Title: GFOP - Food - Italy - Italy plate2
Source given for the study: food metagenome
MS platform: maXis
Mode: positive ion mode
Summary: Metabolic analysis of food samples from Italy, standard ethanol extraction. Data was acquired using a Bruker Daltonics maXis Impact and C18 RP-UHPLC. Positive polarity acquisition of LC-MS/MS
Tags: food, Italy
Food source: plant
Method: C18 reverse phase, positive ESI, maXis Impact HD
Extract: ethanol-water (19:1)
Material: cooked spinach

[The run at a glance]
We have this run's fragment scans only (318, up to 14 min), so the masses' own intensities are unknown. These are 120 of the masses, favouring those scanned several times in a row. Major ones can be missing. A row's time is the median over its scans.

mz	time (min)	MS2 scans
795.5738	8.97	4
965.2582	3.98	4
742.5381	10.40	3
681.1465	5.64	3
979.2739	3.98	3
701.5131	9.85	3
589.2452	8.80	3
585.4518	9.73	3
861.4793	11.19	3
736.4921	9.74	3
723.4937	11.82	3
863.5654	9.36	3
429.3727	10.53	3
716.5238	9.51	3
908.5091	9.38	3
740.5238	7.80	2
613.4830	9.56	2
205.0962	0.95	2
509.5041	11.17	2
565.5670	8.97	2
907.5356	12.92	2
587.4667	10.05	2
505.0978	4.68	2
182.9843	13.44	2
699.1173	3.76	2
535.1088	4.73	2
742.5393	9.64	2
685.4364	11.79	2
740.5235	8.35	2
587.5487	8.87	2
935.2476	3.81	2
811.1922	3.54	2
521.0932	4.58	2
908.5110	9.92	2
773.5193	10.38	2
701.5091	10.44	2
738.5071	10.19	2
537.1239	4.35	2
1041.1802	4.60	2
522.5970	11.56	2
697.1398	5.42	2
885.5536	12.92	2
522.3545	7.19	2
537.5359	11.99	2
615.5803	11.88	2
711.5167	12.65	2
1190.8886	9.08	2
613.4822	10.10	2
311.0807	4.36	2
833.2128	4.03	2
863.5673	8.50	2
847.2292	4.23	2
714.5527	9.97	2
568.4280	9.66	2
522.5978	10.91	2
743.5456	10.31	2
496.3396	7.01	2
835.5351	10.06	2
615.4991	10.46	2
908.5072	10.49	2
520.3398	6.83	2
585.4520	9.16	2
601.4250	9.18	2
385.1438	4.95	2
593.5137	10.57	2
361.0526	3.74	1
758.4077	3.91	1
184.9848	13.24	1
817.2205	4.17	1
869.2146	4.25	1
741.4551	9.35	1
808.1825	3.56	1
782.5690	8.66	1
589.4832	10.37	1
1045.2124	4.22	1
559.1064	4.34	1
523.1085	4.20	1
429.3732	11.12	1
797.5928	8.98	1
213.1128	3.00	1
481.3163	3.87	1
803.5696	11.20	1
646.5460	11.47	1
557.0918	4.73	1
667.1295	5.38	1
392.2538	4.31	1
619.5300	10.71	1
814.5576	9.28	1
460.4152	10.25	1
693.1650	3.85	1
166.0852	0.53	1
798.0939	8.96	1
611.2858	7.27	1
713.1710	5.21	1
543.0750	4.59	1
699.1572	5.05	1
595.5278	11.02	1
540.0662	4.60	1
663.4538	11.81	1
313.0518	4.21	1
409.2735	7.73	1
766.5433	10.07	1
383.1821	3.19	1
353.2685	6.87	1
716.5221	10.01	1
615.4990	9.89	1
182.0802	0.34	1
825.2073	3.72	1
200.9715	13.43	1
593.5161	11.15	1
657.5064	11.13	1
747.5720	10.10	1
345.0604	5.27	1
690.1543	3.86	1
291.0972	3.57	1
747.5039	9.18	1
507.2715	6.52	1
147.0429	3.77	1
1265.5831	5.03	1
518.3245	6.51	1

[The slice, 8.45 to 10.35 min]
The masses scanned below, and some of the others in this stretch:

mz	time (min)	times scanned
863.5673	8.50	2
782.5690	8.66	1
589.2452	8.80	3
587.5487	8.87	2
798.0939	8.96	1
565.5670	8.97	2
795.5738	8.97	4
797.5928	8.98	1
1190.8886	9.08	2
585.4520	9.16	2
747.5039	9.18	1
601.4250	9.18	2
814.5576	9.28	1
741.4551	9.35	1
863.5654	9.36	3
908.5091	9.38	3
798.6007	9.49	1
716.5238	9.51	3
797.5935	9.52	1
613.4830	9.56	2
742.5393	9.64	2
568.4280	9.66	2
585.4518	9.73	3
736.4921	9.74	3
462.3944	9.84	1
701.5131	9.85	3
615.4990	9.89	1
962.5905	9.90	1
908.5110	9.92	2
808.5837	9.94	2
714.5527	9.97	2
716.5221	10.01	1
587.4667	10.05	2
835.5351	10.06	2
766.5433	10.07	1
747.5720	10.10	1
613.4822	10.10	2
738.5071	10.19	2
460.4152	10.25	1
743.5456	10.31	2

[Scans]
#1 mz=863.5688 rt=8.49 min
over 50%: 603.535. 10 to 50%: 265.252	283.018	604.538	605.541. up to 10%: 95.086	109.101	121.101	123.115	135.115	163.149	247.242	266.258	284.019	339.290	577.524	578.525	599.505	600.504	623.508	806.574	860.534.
Best ion formula, uncertain: C45H84O13P+.

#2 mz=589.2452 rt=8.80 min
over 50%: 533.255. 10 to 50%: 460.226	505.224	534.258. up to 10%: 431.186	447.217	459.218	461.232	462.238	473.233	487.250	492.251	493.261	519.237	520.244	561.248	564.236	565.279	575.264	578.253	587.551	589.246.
Formula candidates: C29H42NaO9S+ 0.09. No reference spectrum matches.

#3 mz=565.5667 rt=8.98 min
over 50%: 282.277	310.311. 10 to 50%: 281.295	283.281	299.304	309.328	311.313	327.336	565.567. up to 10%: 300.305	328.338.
Best ion formula, uncertain: C36H73N2O2+. The call may need more than this one scan.

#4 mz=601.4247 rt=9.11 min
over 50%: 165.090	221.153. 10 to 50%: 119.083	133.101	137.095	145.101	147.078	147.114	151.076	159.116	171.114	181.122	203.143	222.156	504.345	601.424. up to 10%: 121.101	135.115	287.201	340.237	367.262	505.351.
Best ion formula, uncertain: C40H57O4+. (p = 0.79)

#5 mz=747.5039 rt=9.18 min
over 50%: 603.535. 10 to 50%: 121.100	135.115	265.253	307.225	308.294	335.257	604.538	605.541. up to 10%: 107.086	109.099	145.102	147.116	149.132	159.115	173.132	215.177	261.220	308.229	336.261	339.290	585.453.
By mass alone: 149.132 C11H17+, 147.116 C11H15+, 135.115 C10H15+, 121.100 C9H13+. No formula scored well. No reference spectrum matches.

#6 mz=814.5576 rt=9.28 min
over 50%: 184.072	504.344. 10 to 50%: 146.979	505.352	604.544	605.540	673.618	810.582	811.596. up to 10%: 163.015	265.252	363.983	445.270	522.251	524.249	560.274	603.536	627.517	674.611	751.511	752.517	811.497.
Tentatively the lipid PS 38:3 (C44H80NO10P, [M+H]+). (p = 0.52)

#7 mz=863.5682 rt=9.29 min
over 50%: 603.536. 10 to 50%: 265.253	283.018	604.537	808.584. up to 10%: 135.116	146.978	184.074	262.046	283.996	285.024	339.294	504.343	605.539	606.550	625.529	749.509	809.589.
Ion formula C45H84O13P+; adduct and structure open.

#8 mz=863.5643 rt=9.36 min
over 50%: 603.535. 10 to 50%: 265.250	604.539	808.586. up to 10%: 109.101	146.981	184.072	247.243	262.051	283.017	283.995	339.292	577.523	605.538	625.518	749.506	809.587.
Ion formula C45H84O13P+; adduct and structure open. A better scan would help confirm this.

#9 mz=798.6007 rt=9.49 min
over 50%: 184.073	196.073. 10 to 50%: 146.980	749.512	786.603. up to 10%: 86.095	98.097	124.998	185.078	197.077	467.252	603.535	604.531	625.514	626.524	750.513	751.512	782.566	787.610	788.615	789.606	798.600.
Ion C45H85NO8P+, likely [M+H]+ of C45H84NO8P; structure open. (p = 0.89)

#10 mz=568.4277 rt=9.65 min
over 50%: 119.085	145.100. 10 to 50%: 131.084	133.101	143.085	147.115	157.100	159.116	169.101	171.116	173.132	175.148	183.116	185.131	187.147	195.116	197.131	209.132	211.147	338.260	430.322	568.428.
By mass alone: 171.116 C13H15+, 157.100 C12H13+, 145.100 C11H13+, 133.101 C10H13+, 119.085 C9H11+. Formula candidates: C36H59NO2P+ 0.10. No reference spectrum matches.

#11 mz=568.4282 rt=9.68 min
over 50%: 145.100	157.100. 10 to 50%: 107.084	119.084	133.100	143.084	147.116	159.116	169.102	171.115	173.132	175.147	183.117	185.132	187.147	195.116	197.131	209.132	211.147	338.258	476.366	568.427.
By mass alone: 159.116 C12H15+, 157.100 C12H13+, 145.100 C11H13+, 133.100 C10H13+, 119.084 C9H11+. No formula scored well. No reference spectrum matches.

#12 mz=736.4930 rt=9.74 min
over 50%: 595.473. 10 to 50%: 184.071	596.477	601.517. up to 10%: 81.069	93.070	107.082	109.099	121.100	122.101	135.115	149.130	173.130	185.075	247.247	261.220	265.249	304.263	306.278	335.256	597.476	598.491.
Precursor loses C2H8NO4P to 595.473. Ion formula C41H71NO8P+; adduct and structure open.

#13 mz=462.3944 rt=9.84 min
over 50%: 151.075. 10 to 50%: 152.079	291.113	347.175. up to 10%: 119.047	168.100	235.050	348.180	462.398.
Formula candidates: C29H52NO3+ 0.35. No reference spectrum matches.

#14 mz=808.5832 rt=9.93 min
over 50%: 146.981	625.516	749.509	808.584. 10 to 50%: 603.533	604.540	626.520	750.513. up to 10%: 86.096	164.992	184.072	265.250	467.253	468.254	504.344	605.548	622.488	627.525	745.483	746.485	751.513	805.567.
C44H84NO8P, [M+Na]+: PC 36:2 or an isomer (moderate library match). Class: phosphatidylcholine.

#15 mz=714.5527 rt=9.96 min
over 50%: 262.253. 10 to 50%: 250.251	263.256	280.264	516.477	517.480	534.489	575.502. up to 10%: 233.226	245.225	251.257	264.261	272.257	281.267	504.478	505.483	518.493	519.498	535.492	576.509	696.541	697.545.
Precursor loses C6H12O6 to 534.489. Tentatively the lipid HexCer 34:2;O3 (C40H75NO9, [M+H]+). (p = 0.53)

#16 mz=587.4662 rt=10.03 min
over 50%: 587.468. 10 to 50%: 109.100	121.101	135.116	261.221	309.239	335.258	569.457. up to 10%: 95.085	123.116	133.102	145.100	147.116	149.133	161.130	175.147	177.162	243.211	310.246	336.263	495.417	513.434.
By mass alone: 147.116 C11H15+, 135.116 C10H15+, 123.116 C9H15+, 121.101 C9H13+, 109.100 C8H13+. No formula scored well. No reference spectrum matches.

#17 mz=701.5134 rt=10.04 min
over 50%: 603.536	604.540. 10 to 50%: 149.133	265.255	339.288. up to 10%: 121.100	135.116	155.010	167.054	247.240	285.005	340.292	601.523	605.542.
Ion formula C39H74O8P+; adduct and structure open.

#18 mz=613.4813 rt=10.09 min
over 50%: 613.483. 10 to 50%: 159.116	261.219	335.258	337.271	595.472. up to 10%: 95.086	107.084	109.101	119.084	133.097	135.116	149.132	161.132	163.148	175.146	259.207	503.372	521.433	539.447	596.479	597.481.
Ion C39H65O5+, likely [M+H]+ of C39H64O5; structure open. (p = 0.94)

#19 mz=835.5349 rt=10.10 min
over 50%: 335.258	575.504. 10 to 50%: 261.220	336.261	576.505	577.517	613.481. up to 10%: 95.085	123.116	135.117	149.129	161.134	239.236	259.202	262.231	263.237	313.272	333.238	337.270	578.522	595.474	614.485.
Best ion formula, uncertain: C43H80O13P+. This ion alone may not settle the call. (p = 0.88)

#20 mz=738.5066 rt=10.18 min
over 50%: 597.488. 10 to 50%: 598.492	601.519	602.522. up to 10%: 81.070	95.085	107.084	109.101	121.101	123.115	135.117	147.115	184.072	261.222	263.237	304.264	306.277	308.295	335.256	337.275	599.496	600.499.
Fragments are those of a phosphatidylethanolamine. Mass fits PE 36:5, C41H72NO8P, as [M+H]+. Sum composition; the individual chains are not resolved.

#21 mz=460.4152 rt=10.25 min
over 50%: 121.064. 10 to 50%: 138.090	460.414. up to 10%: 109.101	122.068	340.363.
[M+H]+ of C30H53NO2; probably N-Docosanoyltyramine, CCCCCCCCCCCCCCCCCCCCCC(=O)NCCc1ccc(O)cc1 or a near isomer. (p = 0.83). Likely class: Phenols.
Structure candidates for C30H53NO2 [M+H]+, most likely first: N-Docosanoyltyramine, CCCCCCCCCCCCCCCCCCCCCC(=O)NCCc1ccc(O)cc1 (0.50); something else (0.50)

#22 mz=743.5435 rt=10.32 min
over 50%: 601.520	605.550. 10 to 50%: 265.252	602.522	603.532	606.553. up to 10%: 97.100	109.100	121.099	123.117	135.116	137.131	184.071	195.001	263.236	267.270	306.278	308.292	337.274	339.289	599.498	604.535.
Best ion formula, uncertain: C41H77NO8P+. What was isolated is the M+1 isotope of that ion. (p = 0.58)

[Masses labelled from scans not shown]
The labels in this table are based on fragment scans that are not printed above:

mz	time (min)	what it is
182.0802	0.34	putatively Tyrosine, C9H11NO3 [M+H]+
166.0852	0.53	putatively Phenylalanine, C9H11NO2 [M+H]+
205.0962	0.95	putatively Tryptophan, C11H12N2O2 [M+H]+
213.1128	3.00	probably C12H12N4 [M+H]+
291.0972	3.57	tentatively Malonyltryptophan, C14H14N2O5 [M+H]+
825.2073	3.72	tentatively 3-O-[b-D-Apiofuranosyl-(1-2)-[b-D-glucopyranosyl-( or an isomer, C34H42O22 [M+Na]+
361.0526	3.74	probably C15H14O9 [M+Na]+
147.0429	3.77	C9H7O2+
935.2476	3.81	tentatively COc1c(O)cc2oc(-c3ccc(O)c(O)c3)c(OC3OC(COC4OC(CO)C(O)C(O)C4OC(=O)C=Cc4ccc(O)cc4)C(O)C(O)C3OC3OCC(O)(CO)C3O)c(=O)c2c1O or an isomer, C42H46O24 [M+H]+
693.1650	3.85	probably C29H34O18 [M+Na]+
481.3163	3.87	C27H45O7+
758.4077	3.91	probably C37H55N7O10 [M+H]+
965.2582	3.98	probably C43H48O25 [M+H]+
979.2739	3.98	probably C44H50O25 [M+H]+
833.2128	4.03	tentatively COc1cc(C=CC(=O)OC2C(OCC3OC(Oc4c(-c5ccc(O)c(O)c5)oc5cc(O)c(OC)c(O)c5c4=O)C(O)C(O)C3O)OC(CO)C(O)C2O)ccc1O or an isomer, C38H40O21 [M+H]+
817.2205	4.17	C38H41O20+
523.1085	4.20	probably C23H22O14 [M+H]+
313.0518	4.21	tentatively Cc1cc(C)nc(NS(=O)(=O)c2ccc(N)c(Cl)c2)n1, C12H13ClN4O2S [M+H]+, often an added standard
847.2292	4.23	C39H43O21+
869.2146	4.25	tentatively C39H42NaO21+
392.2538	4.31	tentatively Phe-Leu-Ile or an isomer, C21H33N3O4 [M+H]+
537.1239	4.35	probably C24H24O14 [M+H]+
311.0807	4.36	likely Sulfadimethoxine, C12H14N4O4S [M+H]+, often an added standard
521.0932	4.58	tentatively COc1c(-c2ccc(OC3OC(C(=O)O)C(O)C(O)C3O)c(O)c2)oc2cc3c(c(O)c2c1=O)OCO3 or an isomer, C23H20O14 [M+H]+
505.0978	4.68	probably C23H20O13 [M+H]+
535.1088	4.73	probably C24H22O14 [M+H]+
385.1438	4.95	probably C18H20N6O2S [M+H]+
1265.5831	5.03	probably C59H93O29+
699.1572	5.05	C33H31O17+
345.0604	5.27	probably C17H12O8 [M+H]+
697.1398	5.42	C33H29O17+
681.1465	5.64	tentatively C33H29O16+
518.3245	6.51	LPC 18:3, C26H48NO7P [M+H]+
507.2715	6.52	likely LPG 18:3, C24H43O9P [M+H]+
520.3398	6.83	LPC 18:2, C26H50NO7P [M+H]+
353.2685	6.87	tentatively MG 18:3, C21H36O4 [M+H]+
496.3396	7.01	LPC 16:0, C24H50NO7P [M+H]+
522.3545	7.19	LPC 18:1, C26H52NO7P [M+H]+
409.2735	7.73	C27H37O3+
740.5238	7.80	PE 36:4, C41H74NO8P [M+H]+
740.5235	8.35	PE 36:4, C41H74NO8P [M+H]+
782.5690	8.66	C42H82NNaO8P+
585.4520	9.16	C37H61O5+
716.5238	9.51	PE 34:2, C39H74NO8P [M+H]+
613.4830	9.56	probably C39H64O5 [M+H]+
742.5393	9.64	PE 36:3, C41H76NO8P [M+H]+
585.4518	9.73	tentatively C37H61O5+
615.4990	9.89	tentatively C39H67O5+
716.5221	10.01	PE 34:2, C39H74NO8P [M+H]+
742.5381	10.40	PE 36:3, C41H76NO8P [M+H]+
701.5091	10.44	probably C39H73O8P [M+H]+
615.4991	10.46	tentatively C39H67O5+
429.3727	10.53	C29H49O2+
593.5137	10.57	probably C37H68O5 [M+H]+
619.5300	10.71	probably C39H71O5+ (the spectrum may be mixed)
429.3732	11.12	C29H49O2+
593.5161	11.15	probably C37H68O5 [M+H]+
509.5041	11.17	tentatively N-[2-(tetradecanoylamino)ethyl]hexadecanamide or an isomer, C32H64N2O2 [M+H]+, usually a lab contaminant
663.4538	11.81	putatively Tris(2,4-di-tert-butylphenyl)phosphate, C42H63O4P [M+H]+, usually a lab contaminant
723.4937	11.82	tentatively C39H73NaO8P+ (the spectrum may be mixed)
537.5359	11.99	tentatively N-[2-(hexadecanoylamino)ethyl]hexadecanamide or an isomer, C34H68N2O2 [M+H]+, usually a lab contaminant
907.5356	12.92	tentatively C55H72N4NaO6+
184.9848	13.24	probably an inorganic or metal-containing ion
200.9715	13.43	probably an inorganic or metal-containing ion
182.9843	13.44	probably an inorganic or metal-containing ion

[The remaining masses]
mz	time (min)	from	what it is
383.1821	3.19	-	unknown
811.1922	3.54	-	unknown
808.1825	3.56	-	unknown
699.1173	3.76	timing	probably [2M+Na]+ of the molecule that gives 361.0526 (C15H14O9)
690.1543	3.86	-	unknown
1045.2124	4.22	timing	probably [2M+H]+ of the molecule that gives 523.1085 (C23H22O14)
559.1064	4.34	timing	probably [M+Na]+ of the molecule that gives 537.1239 (C24H24O14)
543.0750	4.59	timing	probably [M+Na]+ of the molecule that gives 521.0932 (C23H20O14)
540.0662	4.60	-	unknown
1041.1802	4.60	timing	probably [2M+H]+ of the molecule that gives 521.0932 (C23H20O14)
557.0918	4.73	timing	probably [M+Na]+ of the molecule that gives 535.1088 (C24H22O14)
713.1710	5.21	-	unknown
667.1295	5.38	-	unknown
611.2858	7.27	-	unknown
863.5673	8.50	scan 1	tentatively C45H84O13P+
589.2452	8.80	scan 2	unknown
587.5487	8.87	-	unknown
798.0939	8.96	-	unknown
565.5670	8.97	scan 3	tentatively C36H73N2O2+
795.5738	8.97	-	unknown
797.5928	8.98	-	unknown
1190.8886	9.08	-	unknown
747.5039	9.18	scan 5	unknown
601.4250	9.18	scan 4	tentatively C40H57O4+
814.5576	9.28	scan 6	tentatively PS 38:3, C44H80NO10P [M+H]+
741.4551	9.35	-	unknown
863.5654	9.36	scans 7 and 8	probably C45H84O13P+
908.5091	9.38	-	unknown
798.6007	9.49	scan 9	probably C45H84NO8P [M+H]+
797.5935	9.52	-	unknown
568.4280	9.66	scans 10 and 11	unknown
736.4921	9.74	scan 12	probably C41H71NO8P+
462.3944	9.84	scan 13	unknown
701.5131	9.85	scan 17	probably C39H74O8P+
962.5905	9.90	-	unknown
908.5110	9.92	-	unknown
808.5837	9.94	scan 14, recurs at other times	tentatively PC 36:2 or an isomer, C44H84NO8P [M+Na]+ (perhaps background, or a peak's tail)
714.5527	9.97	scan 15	tentatively HexCer 34:2;O3, C40H75NO9 [M+H]+
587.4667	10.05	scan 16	unknown
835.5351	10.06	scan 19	tentatively C43H80O13P+
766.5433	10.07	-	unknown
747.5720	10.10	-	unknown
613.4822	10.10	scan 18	probably C39H64O5 [M+H]+
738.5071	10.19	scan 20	PE 36:5, C41H72NO8P [M+H]+
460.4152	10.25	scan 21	likely N-Docosanoyltyramine or an isomer, C30H53NO2 [M+H]+
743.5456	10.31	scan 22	perhaps an isotope peak of C41H77NO8P+
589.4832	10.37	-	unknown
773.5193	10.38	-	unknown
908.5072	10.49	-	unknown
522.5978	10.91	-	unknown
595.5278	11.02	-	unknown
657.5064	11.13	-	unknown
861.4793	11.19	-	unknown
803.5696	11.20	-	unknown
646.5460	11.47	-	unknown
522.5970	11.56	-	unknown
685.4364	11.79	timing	probably [M+Na]+ of the molecule that gives 663.4538 (putatively Tris(2,4-di-tert-butylphenyl)phosphate), usually a lab contaminant
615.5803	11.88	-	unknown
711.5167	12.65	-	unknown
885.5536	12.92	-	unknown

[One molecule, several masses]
- At 3.74 min, 2 masses probably come from one molecule, C15H14O9: 361.0526 [M+Na]+ and 699.1173 [2M+Na]+.
- At 4.20 min, 2 masses probably come from one molecule, C23H22O14: 523.1085 [M+H]+ and 1045.2124 [2M+H]+.
- At 4.35 min, 2 masses probably come from one molecule, C24H24O14: 537.1239 [M+H]+ and 559.1064 [M+Na]+.
- At 4.58 min, 3 masses probably come from one molecule, tentatively COc1c(-c2ccc(OC3OC(C(=O)O)C(O)C(O)C3O)c(O)c2)oc2cc3c(c(O)c2c1=O)OCO3 or an isomer (C23H20O14): 521.0932 [M+H]+, 543.0750 [M+Na]+ and 1041.1802 [2M+H]+.
- At 4.73 min, 2 masses probably come from one molecule, C24H22O14: 535.1088 [M+H]+ and 557.0918 [M+Na]+.
- At 11.81 min, 2 masses probably come from one molecule, putatively Tris(2,4-di-tert-butylphenyl)phosphate (C42H63O4P), usually a lab contaminant: 663.4538 [M+H]+ and 685.4364 [M+Na]+.